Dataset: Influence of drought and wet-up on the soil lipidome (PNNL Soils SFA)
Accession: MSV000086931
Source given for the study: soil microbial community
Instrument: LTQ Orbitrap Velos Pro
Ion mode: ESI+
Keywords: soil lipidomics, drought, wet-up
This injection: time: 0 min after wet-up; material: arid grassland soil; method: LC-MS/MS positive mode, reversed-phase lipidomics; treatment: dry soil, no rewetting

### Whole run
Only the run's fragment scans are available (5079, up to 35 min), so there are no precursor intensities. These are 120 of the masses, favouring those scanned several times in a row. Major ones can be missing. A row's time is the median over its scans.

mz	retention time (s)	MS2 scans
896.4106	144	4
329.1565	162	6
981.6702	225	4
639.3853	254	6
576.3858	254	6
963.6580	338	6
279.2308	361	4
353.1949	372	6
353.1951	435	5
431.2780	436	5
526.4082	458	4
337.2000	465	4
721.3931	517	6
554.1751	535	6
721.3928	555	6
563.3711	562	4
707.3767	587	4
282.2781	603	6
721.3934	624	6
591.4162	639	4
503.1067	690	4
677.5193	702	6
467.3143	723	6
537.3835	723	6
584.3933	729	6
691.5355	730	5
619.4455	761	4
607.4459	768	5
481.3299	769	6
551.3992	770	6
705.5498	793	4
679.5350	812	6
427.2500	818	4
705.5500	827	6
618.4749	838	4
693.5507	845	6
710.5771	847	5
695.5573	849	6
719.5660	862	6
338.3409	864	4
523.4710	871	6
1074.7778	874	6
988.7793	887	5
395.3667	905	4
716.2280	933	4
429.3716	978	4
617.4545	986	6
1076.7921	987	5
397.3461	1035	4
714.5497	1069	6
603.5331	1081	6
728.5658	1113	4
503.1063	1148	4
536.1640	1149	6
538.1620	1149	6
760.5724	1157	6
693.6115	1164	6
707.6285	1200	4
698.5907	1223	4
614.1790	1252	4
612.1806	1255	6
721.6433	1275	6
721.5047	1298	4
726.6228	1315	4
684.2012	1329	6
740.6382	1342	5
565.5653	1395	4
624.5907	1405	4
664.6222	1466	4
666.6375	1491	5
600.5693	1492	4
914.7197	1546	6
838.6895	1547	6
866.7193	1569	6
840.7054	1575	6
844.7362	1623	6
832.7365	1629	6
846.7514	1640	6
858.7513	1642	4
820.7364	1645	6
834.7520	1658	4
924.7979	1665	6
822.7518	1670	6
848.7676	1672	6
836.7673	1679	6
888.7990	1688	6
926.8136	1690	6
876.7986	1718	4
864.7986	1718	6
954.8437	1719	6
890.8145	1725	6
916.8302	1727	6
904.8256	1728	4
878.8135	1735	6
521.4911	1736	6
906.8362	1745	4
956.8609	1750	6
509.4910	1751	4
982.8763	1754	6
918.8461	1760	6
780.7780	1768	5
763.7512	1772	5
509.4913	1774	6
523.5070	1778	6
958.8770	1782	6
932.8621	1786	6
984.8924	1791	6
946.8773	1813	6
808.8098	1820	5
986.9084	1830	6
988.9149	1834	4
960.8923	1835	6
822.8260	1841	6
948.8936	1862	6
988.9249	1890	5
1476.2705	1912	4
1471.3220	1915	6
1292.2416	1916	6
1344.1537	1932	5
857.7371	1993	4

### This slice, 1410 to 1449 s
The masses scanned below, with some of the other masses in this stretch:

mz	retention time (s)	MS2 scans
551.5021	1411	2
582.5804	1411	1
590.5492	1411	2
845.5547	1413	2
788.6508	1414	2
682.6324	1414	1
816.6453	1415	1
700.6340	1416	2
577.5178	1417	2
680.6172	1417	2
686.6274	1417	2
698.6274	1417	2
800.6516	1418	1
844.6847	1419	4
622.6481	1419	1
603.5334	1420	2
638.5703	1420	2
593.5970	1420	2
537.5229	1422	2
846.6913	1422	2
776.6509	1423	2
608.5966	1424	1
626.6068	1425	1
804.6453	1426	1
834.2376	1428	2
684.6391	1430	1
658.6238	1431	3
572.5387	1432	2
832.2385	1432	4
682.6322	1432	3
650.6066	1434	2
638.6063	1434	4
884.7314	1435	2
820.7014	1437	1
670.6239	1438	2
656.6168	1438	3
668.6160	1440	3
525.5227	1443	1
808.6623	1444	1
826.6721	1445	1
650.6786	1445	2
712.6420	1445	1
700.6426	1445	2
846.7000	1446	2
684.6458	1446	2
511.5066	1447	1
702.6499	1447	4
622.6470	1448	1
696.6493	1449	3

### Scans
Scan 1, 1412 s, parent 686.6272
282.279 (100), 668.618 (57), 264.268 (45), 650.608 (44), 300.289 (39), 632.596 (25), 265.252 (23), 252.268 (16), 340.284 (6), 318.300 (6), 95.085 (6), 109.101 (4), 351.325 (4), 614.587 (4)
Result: A weak lead: Cer 41:0;O5, C41H83NO6, [M+H]+.
Annotated peaks: 95.085 = C7H11+; 109.101 = C8H13+; 252.268 = C17H34N+; 264.268 = C18H34N+; 265.252 = C18H33O+; 282.279 = C18H36NO+; 300.289 = C18H38NO2+; 318.300 = C18H40NO3+; 340.284 = C20H38NO3+; 351.325 = C23H43O2+; 614.587 = C41H76NO2+; 632.596 = C41H78NO3+ (loss of 3 H2O); 650.608 = C41H80NO4+ (loss of 2 H2O); 668.618 = C41H82NO5+ (loss of H2O)

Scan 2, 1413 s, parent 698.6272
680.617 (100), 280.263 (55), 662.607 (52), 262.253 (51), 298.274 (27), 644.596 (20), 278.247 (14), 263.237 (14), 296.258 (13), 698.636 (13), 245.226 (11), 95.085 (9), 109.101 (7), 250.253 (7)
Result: Ion C42H84NO6+, likely [M+H]+ of C42H83NO6; structure open. Likely class: Sphingolipids.
Annotated peaks: 95.085 = C7H11+; 109.101 = C8H13+; 245.226 = C18H29+; 250.253 = C17H32N+; 262.253 = C18H32N+; 263.237 = C18H31O+; 278.247 = C18H32NO+; 280.263 = C18H34NO+; 296.258 = C18H34NO2+; 298.274 = C18H36NO2+; 644.596 = C42H78NO3+ (loss of 3 H2O); 662.607 = C42H80NO4+ (loss of 2 H2O); 680.617 = C42H82NO5+ (loss of H2O)

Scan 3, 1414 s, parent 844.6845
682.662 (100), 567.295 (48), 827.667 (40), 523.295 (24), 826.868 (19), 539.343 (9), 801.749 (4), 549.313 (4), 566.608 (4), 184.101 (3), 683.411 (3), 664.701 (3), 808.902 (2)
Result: Composition C48H94NO10+; not identified further. A better scan would help confirm this.

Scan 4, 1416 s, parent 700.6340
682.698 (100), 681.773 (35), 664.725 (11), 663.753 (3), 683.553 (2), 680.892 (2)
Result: Best ion formula, uncertain: C42H84NO6+. What was isolated is the M+2 isotope of that ion.

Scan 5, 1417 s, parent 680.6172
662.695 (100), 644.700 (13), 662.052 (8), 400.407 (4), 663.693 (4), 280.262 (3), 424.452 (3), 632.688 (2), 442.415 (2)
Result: Reads as inorganic or metal-containing ion.

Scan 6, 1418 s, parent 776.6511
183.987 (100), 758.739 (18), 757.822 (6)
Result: Best ion formula, uncertain: C44H91NO7P+.

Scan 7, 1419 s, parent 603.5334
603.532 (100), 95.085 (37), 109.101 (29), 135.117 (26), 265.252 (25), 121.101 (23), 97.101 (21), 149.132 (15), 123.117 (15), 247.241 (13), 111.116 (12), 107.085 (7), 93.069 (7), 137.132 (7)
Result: Ion C39H71O4+, likely [M+H-H2O]+ of C39H72O5; structure open. Likely class: Glycerolipids.
Annotated peaks: 93.069 = C7H9+; 95.085 = C7H11+; 97.101 = C7H13+; 107.085 = C8H11+; 109.101 = C8H13+; 111.116 = C8H15+; 121.101 = C9H13+; 123.117 = C9H15+; 135.117 = C10H15+; 137.132 = C10H17+; 149.132 = C11H17+; 247.241 = C18H31+; 265.252 = C18H33O+; 603.532 = C39H71O4+ (precursor)

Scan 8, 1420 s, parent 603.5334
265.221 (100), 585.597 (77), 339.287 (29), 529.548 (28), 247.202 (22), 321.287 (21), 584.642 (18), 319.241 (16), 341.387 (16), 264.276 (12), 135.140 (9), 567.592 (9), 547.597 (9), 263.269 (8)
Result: Best ion formula, uncertain: C39H71O4+.

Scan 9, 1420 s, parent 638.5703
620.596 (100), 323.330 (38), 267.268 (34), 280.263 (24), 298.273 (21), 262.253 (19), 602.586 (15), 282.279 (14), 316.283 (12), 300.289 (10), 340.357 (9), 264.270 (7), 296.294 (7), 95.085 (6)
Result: Best ion formula, uncertain: C39H76NO5+.
Annotated peaks: 95.085 = C7H11+; 262.253 = C18H32N+; 267.268 = C18H35O+; 280.263 = C18H34NO+; 282.279 = C18H36NO+; 296.294 = C19H38NO+; 298.273 = C18H36NO2+; 300.289 = C18H38NO2+; 316.283 = C18H38NO3+; 323.330 = C22H43O+; 340.357 = C22H46NO+

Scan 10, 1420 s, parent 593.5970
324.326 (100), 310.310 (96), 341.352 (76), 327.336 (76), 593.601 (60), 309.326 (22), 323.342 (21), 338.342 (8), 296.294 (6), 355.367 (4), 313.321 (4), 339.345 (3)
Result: Candidate ion formulas, none certain: C38H77N2O2+ 0.86. Top candidate: [M+H]+ of C38H76N2O2. If C38H77N2O2+: assigned product ions: 355.367 C22H47N2O+, 341.352 C21H45N2O+, 338.342 C22H44NO+, 327.336 C20H43N2O+, 324.326 C21H42NO+, 323.342 C21H43N2+, 310.310 C20H40NO+, 309.326 C20H41N2+, 296.294 C19H38NO+. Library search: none.

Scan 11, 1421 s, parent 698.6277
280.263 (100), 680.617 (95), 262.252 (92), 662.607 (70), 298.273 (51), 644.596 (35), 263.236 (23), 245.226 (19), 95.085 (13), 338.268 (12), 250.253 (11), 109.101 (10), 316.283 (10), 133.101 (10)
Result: Ion C42H84NO6+, likely [M+H]+ of C42H83NO6; structure open.
Annotated peaks: 95.085 = C7H11+; 109.101 = C8H13+; 133.101 = C10H13+; 245.226 = C18H29+; 250.253 = C17H32N+; 262.252 = C18H32N+; 263.236 = C18H31O+; 280.263 = C18H34NO+; 298.273 = C18H36NO2+; 316.283 = C18H38NO3+; 338.268 = C20H36NO3+; 644.596 = C42H78NO3+ (loss of 3 H2O); 662.607 = C42H80NO4+ (loss of 2 H2O); 680.617 = C42H82NO5+ (loss of H2O)

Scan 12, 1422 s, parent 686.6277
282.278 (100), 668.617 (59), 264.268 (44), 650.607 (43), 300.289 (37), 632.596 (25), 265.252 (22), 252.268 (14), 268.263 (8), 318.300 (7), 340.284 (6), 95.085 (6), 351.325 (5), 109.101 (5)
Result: A weak lead: Cer 41:0;O5, C41H83NO6, [M+H]+.
Annotated peaks: 95.085 = C7H11+; 109.101 = C8H13+; 252.268 = C17H34N+; 264.268 = C18H34N+; 265.252 = C18H33O+; 268.263 = C17H34NO+; 282.278 = C18H36NO+; 300.289 = C18H38NO2+; 318.300 = C18H40NO3+; 340.284 = C20H38NO3+; 351.325 = C23H43O2+; 632.596 = C41H78NO3+ (loss of 3 H2O); 650.607 = C41H80NO4+ (loss of 2 H2O); 668.617 = C41H82NO5+ (loss of H2O)

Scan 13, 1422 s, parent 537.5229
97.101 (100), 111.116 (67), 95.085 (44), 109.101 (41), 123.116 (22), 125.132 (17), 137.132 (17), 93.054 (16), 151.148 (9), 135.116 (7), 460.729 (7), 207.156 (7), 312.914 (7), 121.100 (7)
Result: Ion C35H69O3+, likely [M+H]+ of C35H68O3; structure open.
Annotated peaks: 93.054 = C3H9O3+; 95.085 = C7H11+; 97.101 = C7H13+; 109.101 = C8H13+; 111.116 = C8H15+; 121.100 = C9H13+; 123.116 = C9H15+; 125.132 = C9H17+; 135.116 = C10H15+; 137.132 = C10H17+; 151.148 = C11H19+

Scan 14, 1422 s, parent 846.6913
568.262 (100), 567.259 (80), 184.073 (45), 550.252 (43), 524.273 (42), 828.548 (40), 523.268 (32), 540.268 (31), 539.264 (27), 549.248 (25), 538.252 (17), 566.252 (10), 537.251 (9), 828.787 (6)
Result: Best ion formula, uncertain: C48H97NO8P+. Some main peaks are unassigned, so the spectrum may be mixed.

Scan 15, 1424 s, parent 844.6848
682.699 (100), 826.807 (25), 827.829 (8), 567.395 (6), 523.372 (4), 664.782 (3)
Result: Best ion formula, uncertain: C48H94NO10+. A better scan would help confirm this.

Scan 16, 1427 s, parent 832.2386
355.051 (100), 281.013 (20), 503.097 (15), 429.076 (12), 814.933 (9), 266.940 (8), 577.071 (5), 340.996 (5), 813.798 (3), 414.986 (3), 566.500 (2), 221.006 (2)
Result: Reads as siloxane background ion. A better scan would help confirm this.

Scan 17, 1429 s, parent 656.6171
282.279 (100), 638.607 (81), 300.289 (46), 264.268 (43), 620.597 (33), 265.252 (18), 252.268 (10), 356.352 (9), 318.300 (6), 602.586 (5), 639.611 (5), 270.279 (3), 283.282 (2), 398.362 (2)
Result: A weak lead: Cer 40:0;O4, C40H81NO5, [M+H]+.
Annotated peaks: 252.268 = C17H34N+; 264.268 = C18H34N+; 265.252 = C18H33O+; 282.279 = C18H36NO+; 300.289 = C18H38NO2+; 318.300 = C18H40NO3+; 356.352 = C22H46NO2+; 602.586 = C40H76NO2+ (loss of 3 H2O); 620.597 = C40H78NO3+ (loss of 2 H2O); 638.607 = C40H80NO4+ (loss of H2O)

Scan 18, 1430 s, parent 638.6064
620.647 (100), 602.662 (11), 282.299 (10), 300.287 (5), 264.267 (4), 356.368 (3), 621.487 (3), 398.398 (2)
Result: Best ion formula, uncertain: C40H80NO4+. Some main peaks are unassigned, so the spectrum may be mixed.

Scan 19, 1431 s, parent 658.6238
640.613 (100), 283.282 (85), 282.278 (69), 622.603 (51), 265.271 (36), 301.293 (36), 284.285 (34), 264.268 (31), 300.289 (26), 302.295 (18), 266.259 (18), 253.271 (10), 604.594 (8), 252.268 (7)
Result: Best ion formula, uncertain: C40H82NO5+. What was isolated is the M+2 isotope of that ion.

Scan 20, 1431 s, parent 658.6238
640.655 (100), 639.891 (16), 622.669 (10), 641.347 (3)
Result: Composition C40H82NO5+; not identified further. What was isolated is the M+2 isotope of that ion.

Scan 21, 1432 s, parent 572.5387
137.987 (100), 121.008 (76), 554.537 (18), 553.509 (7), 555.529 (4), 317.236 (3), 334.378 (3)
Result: Composition C38H70NO2+; not identified further. A better scan would help confirm this. Some main peaks are unassigned, so the spectrum may be mixed.

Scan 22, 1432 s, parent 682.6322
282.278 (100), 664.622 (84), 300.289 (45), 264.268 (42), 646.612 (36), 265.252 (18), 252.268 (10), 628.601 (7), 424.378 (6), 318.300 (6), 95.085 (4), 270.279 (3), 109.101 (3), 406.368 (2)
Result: A weak lead: Cer 42:1;O4, C42H83NO5, [M+H]+.
Annotated peaks: 95.085 = C7H11+; 252.268 = C17H34N+; 264.268 = C18H34N+; 265.252 = C18H33O+; 282.278 = C18H36NO+; 300.289 = C18H38NO2+; 318.300 = C18H40NO3+; 424.378 = C26H50NO3+; 628.601 = C42H78NO2+ (loss of 3 H2O); 646.612 = C42H80NO3+ (loss of 2 H2O); 664.622 = C42H82NO4+ (loss of H2O)

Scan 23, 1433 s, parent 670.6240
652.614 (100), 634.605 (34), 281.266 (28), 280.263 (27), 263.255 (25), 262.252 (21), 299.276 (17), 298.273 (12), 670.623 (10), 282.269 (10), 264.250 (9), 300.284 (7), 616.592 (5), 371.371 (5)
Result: Composition C41H82NO5+; not identified further. What was isolated is the M+2 isotope of that ion.

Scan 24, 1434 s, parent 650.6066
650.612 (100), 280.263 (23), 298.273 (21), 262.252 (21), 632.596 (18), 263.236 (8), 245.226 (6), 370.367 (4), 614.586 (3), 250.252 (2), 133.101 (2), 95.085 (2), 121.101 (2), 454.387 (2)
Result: Level 3: related to Cer 40:2;O2, with +CH2O (+30.0106 Da). So [M+H]+ of C41H79NO4.
Annotated peaks: 95.085 = C7H11+; 121.101 = C9H13+; 133.101 = C10H13+; 245.226 = C18H29+; 250.252 = C17H32N+; 262.252 = C18H32N+; 263.236 = C18H31O+; 280.263 = C18H34NO+; 298.273 = C18H36NO2+; 370.367 = C23H48NO2+; 614.586 = C41H76NO2+ (loss of 2 H2O); 632.596 = C41H78NO3+ (loss of H2O); 650.612 = C41H80NO4+ (precursor)

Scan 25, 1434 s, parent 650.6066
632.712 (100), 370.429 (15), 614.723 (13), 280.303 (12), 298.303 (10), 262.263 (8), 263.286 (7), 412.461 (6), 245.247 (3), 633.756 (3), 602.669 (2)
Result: Composition C41H80NO4+; not identified further. A better scan would help confirm this. Some main peaks are unassigned, so the spectrum may be mixed.

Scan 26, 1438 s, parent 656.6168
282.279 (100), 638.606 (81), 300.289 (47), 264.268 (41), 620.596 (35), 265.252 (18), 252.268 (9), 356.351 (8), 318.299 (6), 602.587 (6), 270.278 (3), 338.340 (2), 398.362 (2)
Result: A weak lead: Cer 40:0;O4, C40H81NO5, [M+H]+.
Annotated peaks: 252.268 = C17H34N+; 264.268 = C18H34N+; 265.252 = C18H33O+; 282.279 = C18H36NO+; 300.289 = C18H38NO2+; 318.299 = C18H40NO3+; 356.351 = C22H46NO2+; 602.587 = C40H76NO2+ (loss of 3 H2O); 620.596 = C40H78NO3+ (loss of 2 H2O); 638.606 = C40H80NO4+ (loss of H2O)

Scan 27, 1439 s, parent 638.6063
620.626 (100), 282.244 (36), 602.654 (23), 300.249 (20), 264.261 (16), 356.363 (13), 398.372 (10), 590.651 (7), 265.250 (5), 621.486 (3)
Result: Best ion formula, uncertain: C40H80NO4+. Some main peaks are unassigned, so the spectrum may be mixed.

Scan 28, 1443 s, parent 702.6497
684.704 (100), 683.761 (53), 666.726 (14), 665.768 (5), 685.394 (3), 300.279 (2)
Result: Best ion formula, uncertain: C42H86NO6+. What was isolated is the M+2 isotope of that ion.

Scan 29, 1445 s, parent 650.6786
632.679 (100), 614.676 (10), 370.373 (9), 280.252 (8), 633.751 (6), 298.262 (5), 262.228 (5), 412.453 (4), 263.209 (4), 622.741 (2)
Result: Best ion formula, uncertain: C43H88NO2+. A better scan would help confirm this.

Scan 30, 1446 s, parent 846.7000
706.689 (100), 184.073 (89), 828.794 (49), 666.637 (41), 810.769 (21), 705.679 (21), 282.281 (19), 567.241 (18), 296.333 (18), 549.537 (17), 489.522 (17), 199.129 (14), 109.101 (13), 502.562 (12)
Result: Mass differences fit C6H12O6 to 666.637. Small ions: 109.101 C8H13+. No formula scored well. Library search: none.

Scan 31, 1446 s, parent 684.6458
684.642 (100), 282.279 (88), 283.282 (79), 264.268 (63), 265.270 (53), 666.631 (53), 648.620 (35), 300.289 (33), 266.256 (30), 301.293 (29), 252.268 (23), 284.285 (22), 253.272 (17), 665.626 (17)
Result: No formula scored well. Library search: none.

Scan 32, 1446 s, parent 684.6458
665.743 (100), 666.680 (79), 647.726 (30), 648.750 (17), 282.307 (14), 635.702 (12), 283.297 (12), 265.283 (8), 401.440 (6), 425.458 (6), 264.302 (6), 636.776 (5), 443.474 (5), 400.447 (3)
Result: Best ion formula, uncertain: C42H86NO5+. A better scan would help confirm this. Some main peaks are unassigned, so the spectrum may be mixed.

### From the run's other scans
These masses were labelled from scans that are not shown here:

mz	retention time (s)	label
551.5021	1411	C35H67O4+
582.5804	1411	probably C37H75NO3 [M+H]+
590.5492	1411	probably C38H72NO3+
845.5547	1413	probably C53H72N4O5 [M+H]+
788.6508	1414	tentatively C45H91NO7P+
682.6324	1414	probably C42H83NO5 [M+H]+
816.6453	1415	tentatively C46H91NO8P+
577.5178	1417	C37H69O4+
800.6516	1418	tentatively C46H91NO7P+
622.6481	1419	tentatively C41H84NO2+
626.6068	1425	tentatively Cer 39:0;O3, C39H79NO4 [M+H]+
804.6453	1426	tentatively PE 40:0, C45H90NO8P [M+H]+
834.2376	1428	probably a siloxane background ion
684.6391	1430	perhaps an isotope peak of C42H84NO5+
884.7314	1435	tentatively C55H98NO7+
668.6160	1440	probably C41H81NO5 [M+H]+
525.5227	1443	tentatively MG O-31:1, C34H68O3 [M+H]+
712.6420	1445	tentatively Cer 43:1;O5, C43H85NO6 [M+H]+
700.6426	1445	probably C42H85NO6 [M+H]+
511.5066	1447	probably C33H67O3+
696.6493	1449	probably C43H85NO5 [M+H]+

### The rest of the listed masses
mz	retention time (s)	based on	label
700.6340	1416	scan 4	perhaps an isotope peak of C42H84NO6+
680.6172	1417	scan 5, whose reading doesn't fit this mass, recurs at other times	no label (perhaps background, or a peak's tail)
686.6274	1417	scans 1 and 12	tentatively Cer 41:0;O5, C41H83NO6 [M+H]+
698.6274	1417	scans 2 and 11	probably C42H83NO6 [M+H]+
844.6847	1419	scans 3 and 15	probably C48H94NO10+
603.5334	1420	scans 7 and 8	probably C39H72O5 [M+H-H2O]+
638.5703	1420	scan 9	tentatively C39H76NO5+
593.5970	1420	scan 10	no label
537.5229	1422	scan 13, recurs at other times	probably C35H68O3 [M+H]+ (perhaps background, or a peak's tail)
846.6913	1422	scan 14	tentatively C48H97NO8P+ (the spectrum may be mixed)
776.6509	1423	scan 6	tentatively C44H91NO7P+
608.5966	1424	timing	probably [M+H-H2O]+ of the molecule that gives 626.6068 (tentatively Cer 39:0;O3)
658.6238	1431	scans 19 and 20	perhaps an isotope peak of C40H82NO5+
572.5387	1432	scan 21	probably C38H70NO2+ (the spectrum may be mixed)
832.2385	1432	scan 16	probably a siloxane background ion
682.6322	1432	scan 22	tentatively Cer 42:1;O4, C42H83NO5 [M+H]+
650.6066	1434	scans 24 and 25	probably C41H79NO4 [M+H]+
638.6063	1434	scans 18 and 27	tentatively C40H80NO4+ (the spectrum may be mixed)
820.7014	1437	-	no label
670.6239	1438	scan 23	perhaps an isotope peak of C41H82NO5+
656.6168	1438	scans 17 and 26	tentatively Cer 40:0;O4, C40H81NO5 [M+H]+
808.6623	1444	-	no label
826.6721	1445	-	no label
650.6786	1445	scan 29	tentatively C43H88NO2+
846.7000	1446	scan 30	no label
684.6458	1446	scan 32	tentatively C42H86NO5+ (the spectrum may be mixed)
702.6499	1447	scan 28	perhaps an isotope peak of C42H86NO6+
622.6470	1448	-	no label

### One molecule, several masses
- At 1425 s, 2 masses probably come from one molecule, tentatively Cer 39:0;O3 (C39H79NO4): 626.6068 [M+H]+ and 608.5966 [M+H-H2O]+.